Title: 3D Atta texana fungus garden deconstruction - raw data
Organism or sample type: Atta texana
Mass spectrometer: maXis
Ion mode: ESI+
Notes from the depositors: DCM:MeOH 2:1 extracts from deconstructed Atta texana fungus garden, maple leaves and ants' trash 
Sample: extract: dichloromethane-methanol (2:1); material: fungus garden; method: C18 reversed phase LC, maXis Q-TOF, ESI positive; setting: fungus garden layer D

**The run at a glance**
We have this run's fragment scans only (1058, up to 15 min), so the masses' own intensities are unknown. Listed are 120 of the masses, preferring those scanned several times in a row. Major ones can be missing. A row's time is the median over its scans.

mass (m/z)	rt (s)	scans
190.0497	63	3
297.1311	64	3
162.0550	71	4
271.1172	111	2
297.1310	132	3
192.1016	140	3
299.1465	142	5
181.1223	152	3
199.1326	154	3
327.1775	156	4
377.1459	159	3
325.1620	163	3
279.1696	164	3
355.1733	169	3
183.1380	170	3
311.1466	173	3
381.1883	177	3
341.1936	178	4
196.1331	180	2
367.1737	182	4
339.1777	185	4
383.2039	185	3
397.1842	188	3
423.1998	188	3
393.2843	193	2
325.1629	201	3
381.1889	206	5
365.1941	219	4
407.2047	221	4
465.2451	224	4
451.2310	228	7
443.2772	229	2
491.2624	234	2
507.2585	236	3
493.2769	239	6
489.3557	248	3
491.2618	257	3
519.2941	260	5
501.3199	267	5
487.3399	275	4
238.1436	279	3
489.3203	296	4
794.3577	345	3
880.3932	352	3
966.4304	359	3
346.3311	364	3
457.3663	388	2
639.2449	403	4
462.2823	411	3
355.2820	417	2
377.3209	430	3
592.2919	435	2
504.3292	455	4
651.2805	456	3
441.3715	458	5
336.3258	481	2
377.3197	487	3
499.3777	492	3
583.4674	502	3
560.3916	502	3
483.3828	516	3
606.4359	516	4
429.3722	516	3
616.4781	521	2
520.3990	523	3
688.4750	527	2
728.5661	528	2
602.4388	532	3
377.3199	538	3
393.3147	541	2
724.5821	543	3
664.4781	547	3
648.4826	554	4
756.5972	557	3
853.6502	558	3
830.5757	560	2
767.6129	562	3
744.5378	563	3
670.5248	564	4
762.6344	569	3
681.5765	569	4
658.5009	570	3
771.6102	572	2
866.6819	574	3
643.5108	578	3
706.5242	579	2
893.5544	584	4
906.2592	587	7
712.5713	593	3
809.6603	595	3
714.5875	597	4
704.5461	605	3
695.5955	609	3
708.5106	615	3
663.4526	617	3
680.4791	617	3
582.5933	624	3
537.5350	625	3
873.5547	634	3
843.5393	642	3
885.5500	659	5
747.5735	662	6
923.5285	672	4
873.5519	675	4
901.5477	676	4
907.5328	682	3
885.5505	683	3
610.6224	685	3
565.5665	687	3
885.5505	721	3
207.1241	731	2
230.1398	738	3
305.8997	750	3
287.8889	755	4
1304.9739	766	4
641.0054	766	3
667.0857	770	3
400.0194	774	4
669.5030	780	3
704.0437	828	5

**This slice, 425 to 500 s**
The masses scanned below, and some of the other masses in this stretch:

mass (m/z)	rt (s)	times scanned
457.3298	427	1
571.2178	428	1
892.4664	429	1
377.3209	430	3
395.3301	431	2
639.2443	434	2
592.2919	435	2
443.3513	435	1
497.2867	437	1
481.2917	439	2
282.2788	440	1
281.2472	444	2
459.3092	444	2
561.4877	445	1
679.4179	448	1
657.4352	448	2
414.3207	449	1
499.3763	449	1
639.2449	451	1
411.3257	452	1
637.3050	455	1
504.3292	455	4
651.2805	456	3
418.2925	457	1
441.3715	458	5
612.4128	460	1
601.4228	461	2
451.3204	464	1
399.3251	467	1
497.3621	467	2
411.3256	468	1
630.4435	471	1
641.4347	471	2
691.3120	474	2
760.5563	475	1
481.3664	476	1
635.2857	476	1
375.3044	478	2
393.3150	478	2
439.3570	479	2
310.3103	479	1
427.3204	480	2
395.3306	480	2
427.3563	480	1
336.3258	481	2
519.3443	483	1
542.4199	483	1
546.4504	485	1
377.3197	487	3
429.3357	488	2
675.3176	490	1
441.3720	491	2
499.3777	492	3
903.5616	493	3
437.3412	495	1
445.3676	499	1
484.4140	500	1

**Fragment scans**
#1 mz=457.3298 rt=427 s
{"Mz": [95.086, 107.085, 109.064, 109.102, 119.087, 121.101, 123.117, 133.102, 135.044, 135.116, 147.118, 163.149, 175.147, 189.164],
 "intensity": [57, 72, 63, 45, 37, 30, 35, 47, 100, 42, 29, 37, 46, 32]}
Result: Tentative composition C29H45O4+. (p = 0.68).
Annotated peaks:
95.086: C7H11+
107.085: C8H11+
109.064: C7H9O+
121.101: C9H13+
123.117: C9H15+
135.044: C8H7O2+
175.147: C13H19+
189.164: C14H21+

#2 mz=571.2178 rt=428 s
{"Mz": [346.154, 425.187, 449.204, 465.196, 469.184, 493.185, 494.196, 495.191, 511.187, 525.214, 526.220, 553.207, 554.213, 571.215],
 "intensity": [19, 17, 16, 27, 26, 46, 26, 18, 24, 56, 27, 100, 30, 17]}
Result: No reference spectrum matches. Formula: undetermined. Mass differences fit H2O to 553.207, CH2O2 to 525.214.

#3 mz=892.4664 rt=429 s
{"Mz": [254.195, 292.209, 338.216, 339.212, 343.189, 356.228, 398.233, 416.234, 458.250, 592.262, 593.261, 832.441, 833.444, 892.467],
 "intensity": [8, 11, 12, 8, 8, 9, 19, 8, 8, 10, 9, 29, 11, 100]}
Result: Tentative composition C44H71NNaO16+. This scan alone may not settle the call. (p = 0.81).
Annotated peaks:
338.216: C15H32NO7+
339.212: C17H32NaO5+
356.228: C15H34NO8+
398.233: C24H32NO4+
458.250: C24H37NNaO6+
592.262: C26H42NO14+
593.261: C30H41O12+
832.441: C42H67NNaO14+
892.467: C44H71NNaO16+ precursor

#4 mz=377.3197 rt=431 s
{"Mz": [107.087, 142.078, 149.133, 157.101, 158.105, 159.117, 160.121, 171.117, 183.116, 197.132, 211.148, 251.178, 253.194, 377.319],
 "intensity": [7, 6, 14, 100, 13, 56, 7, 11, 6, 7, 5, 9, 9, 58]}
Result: Tentative composition C28H41+. (p = 0.75).
Annotated peaks:
149.133: C11H17+
157.101: C12H13+
159.117: C12H15+
171.117: C13H15+
183.116: C14H15+
197.132: C15H17+
211.148: C16H19+
251.178: C19H23+
253.194: C19H25+
377.319: C28H41+ precursor

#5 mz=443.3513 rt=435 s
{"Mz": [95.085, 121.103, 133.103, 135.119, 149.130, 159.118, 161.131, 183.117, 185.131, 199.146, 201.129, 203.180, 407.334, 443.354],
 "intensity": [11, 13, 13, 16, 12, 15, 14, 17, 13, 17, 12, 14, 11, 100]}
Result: Ion formula C29H47O3+; adduct and structure open.

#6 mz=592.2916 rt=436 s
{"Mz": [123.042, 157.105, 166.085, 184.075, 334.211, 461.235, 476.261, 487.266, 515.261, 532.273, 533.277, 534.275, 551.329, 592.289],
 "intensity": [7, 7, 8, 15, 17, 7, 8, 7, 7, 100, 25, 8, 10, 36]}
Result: Tentative composition C35H38N5O4+. This scan alone may not settle the call.

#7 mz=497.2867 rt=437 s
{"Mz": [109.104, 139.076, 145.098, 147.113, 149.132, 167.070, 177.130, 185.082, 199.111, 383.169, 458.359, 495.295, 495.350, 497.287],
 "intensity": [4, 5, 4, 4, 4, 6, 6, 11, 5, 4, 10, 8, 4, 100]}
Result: Tentative composition C28H42NaO6+.

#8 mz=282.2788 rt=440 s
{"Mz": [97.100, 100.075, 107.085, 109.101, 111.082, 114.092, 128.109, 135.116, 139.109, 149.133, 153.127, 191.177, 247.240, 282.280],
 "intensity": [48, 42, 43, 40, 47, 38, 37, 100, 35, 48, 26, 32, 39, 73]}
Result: Tentatively the lipid FA 18:1 amide (C18H35NO, [M+H]+).

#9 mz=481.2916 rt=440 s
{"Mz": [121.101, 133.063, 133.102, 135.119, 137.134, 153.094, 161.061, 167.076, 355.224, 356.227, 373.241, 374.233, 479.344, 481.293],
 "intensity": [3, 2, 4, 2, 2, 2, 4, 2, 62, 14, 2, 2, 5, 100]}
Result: Ion C28H42NaO5+, likely [M+Na]+ of C28H42O5; structure open. This scan alone may not settle the call. (p = 0.74).
Annotated peaks:
121.101: C9H13+
133.102: C10H13+
355.224: C21H32NaO3+
481.293: C28H42NaO5+ precursor
Ranked candidates for C28H42O5 [M+Na]+:
Chaxine B, CC(C)C(C)C=CC(C)C1CCC2C(=CC(=O)OC3(C)CCC(O)CC3=O)C(=O)CCC21C: 0.29
not listed: 0.71

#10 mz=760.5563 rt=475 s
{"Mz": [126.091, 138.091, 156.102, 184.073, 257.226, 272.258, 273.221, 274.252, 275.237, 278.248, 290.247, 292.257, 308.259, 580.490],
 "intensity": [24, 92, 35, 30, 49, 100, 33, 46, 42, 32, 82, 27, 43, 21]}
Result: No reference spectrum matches. Formula: undetermined. By mass alone: 156.102 C8H14NO2+.

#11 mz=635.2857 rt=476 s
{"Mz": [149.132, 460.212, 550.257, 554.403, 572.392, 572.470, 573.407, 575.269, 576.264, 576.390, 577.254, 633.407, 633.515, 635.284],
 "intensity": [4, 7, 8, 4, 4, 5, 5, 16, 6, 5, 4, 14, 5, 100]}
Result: Tentative composition C37H39N4O6+. This scan alone may not settle the call.

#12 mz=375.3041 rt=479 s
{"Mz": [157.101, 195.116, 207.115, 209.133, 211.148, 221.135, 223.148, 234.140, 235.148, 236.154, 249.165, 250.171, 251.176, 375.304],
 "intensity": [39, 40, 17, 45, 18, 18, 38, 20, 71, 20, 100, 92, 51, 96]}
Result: Tentative composition C28H39+. This scan alone may not settle the call. (p = 0.76).
Annotated peaks:
157.101: C12H13+
195.116: C15H15+
209.133: C16H17+
211.148: C16H19+
223.148: C17H19+
234.140: C18H18+•
235.148: C18H19+
249.165: C19H21+
250.171: C19H22+•
375.304: C28H39+ precursor

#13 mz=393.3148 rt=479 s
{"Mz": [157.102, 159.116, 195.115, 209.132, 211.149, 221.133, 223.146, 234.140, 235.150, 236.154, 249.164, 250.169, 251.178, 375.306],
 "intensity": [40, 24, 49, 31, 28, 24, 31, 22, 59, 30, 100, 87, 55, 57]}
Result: Tentative composition C28H41O+. Another ion of the same compound would help confirm this.

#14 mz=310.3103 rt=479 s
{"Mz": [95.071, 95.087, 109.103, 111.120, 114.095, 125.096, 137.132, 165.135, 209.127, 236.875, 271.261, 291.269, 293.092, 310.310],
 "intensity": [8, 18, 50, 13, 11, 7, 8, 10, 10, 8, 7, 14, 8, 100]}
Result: Tentative composition C20H40NO+.

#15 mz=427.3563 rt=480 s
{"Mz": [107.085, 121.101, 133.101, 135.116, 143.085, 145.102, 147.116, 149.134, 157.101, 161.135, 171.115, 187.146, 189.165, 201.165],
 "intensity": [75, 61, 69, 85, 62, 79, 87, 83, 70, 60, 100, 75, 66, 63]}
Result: Tentative composition C29H47O2+.

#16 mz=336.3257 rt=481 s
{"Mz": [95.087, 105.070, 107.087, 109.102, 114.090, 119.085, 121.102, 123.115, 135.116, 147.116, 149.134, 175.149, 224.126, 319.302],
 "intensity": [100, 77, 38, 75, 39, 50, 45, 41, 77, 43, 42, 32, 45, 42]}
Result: Ion formula C22H42NO+; adduct and structure open.

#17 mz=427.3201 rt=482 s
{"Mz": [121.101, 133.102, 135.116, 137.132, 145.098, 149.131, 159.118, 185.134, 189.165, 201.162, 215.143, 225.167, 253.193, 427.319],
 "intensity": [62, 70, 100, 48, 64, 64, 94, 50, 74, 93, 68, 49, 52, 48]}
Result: Ion formula C28H43O3+; adduct and structure open.

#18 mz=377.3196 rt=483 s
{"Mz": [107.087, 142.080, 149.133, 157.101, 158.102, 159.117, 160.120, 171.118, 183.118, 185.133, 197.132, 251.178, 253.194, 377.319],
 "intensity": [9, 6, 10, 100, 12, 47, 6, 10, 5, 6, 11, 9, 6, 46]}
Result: Tentative composition C28H41+. (p = 0.75).
Annotated peaks:
149.133: C11H17+
157.101: C12H13+
159.117: C12H15+
197.132: C15H17+
251.178: C19H23+
253.194: C19H25+
377.319: C28H41+ precursor

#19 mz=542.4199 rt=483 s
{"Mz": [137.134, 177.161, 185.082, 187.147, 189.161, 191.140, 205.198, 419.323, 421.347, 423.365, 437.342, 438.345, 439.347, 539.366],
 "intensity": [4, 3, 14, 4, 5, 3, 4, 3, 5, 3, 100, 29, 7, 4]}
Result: Ion formula C34H56NO4+; adduct and structure open. This scan alone may not settle the call. (p = 0.92).
Annotated peaks:
421.347: C30H45O+
437.342: C30H45O2+

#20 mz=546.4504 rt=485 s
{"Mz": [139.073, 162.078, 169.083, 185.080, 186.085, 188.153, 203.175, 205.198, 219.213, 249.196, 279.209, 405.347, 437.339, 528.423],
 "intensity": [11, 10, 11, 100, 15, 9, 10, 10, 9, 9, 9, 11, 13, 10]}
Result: Tentative composition C34H60NO4+. (p = 0.82).
Annotated peaks:
185.080: C9H13O4+
279.209: C21H27+

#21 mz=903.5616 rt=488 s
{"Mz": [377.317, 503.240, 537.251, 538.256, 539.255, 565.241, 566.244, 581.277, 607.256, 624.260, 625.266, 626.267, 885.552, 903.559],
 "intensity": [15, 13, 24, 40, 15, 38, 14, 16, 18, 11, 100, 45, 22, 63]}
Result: Ion C55H75N4O7+, likely [M+H]+ of C55H74N4O7; structure open. This scan alone may not settle the call. (p = 0.74).
Annotated peaks:
377.317: C23H41N2O2+
537.251: C32H33N4O4+
565.241: C33H33N4O5+
581.277: C34H37N4O5+
607.256: C35H35N4O6+
624.260: C35H36N4O7+•
625.266: C35H37N4O7+
885.552: C55H73N4O6+
903.559: C55H75N4O7+ precursor

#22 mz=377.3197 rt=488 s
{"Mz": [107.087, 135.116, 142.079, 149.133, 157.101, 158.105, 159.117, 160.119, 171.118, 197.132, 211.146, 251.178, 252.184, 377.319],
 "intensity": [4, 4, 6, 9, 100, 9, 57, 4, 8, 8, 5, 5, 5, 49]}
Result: Tentative composition C28H41+. (p = 0.75).
Annotated peaks:
149.133: C11H17+
157.101: C12H13+
159.117: C12H15+
197.132: C15H17+
251.178: C19H23+
377.319: C28H41+ precursor

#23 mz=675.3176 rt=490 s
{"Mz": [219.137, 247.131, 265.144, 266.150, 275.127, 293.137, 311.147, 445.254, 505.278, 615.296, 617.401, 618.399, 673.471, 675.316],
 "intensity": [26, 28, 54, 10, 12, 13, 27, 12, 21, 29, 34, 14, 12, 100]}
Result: Tentative composition C40H43N4O6+. This scan alone may not settle the call. (p = 0.70).
Annotated peaks:
219.137: C14H19O2+
247.131: C13H17N3O2+•
275.127: C16H19O4+
293.137: C16H21O5+
445.254: C33H33O+
505.278: C38H35N+•
615.296: C38H39N4O4+
675.316: C40H43N4O6+ precursor

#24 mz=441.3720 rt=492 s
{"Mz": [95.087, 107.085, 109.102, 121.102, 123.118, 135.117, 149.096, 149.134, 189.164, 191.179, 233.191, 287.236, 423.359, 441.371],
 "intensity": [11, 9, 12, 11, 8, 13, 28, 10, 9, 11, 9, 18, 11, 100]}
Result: Ion C30H49O2+, likely [M+H]+ of C30H48O2; structure open. (p = 0.96).
Annotated peaks:
107.085: C8H11+
109.102: C8H13+
121.102: C9H13+
135.117: C10H15+
149.096: C10H13O+
189.164: C14H21+
191.179: C14H23+
233.191: C16H25O+
287.236: C20H31O+
441.371: C30H49O2+ precursor
Ranked candidates for C30H48O2 [M+H]+:
11-oxo-beta-amyrin, CC1(C)CCC2(C)CCC3(C)C(=CC(=O)C4C5(C)CCC(O)C(C)(C)C5CCC43C)C2C1: 0.28
11-oxo-alpha-amyrin, CC1CCC2(C)CCC3(C)C(=CC(=O)C4C5(C)CCC(O)C(C)(C)C5CCC43C)C2C1C: 0.17
not listed: 0.55

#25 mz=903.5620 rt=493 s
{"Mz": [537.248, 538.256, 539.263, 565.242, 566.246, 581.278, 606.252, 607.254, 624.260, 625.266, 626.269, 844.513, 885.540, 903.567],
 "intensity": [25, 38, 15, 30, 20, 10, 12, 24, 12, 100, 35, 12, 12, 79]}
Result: Ion C55H75N4O7+, likely [M+H]+ of C55H74N4O7; structure open. This scan alone may not settle the call. (p = 0.74).
Annotated peaks:
537.248: C32H33N4O4+
539.263: C32H35N4O4+
565.242: C33H33N4O5+
581.278: C34H37N4O5+
607.254: C35H35N4O6+
624.260: C35H36N4O7+•
625.266: C35H37N4O7+
844.513: C54H70NO7+
903.567: C55H75N4O7+ precursor

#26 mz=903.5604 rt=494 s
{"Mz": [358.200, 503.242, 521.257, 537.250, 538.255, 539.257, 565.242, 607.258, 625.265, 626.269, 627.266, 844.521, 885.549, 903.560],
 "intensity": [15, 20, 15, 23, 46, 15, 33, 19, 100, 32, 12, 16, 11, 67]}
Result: Tentative composition C55H75N4O7+. This scan alone may not settle the call. (p = 0.81).
Annotated peaks:
358.200: C21H28NO4+
521.257: C34H35NO4+•
537.250: C32H33N4O4+
538.255: C29H36N3O7+
565.242: C33H33N4O5+
607.258: C37H37NO7+•
625.265: C35H37N4O7+
844.521: C53H70N3O6+
885.549: C55H73N4O6+

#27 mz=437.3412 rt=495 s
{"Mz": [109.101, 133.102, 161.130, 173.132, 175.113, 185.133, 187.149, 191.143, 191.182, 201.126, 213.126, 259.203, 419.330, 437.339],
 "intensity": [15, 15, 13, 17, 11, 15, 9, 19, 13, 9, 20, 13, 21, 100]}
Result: Ion formula C30H45O2+; adduct and structure open.

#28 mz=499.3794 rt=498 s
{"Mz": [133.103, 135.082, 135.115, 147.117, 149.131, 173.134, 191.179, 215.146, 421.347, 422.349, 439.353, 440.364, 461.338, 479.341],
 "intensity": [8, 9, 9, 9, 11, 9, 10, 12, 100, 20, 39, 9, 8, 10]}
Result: Tentative composition C32H51O4+. This scan alone may not settle the call. (p = 0.88).
Annotated peaks:
147.117: C11H15+
191.179: C14H23+
421.347: C30H45O+

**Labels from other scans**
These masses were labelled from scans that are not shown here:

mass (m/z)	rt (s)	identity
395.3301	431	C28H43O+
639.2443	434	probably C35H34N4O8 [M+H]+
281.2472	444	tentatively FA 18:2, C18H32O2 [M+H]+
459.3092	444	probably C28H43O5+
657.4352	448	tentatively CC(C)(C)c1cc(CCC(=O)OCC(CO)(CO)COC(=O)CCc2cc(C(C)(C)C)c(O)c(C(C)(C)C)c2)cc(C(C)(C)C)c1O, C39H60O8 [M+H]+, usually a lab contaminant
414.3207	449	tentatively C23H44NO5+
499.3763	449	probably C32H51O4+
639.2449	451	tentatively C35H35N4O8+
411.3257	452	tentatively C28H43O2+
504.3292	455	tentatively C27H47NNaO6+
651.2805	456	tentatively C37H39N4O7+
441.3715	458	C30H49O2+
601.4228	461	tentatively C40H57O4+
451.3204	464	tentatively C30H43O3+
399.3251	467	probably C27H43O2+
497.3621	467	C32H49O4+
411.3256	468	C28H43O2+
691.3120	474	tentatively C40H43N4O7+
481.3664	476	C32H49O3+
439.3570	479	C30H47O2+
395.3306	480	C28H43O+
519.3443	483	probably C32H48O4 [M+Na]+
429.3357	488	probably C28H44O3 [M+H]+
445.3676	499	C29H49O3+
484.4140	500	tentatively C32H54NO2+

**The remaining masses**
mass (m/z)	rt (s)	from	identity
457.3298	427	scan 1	tentatively C29H45O4+
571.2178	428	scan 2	unknown
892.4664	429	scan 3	tentatively C44H71NNaO16+
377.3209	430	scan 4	tentatively C28H41+
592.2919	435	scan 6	tentatively C35H38N5O4+
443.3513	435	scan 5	probably C29H47O3+
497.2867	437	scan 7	tentatively C28H42NaO6+
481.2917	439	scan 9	probably C28H42O5 [M+Na]+
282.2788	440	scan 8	tentatively FA 18:1 amide, C18H35NO [M+H]+, usually a lab contaminant
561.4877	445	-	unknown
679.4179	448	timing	probably [M+Na]+ of the molecule that gives 657.4352 (C39H60O8), usually a lab contaminant
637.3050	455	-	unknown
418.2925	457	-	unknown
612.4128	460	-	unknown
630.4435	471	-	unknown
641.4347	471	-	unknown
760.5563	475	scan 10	unknown
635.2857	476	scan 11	tentatively C37H39N4O6+
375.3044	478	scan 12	tentatively C28H39+
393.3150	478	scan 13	tentatively C28H41O+
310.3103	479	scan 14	tentatively C20H40NO+
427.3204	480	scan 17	probably C28H43O3+
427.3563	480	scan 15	tentatively C29H47O2+
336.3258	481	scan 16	probably C22H42NO+
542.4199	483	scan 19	probably C34H56NO4+
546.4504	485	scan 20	tentatively C34H60NO4+
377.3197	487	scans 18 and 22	tentatively C28H41+
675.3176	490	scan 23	tentatively C40H43N4O6+
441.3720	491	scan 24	probably C30H48O2 [M+H]+
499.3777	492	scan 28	tentatively C32H51O4+
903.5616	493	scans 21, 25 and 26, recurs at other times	probably C55H74N4O7 [M+H]+ (perhaps background, or a peak's tail)
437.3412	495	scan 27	probably C30H45O2+

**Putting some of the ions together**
- At 448 s, 2 masses probably come from one molecule, tentatively CC(C)(C)c1cc(CCC(=O)OCC(CO)(CO)COC(=O)CCc2cc(C(C)(C)C)c(O)c(C(C)(C)C)c2)cc(C(C)(C)C)c1O (C39H60O8), usually a lab contaminant: 657.4352 [M+H]+ and 679.4179 [M+Na]+.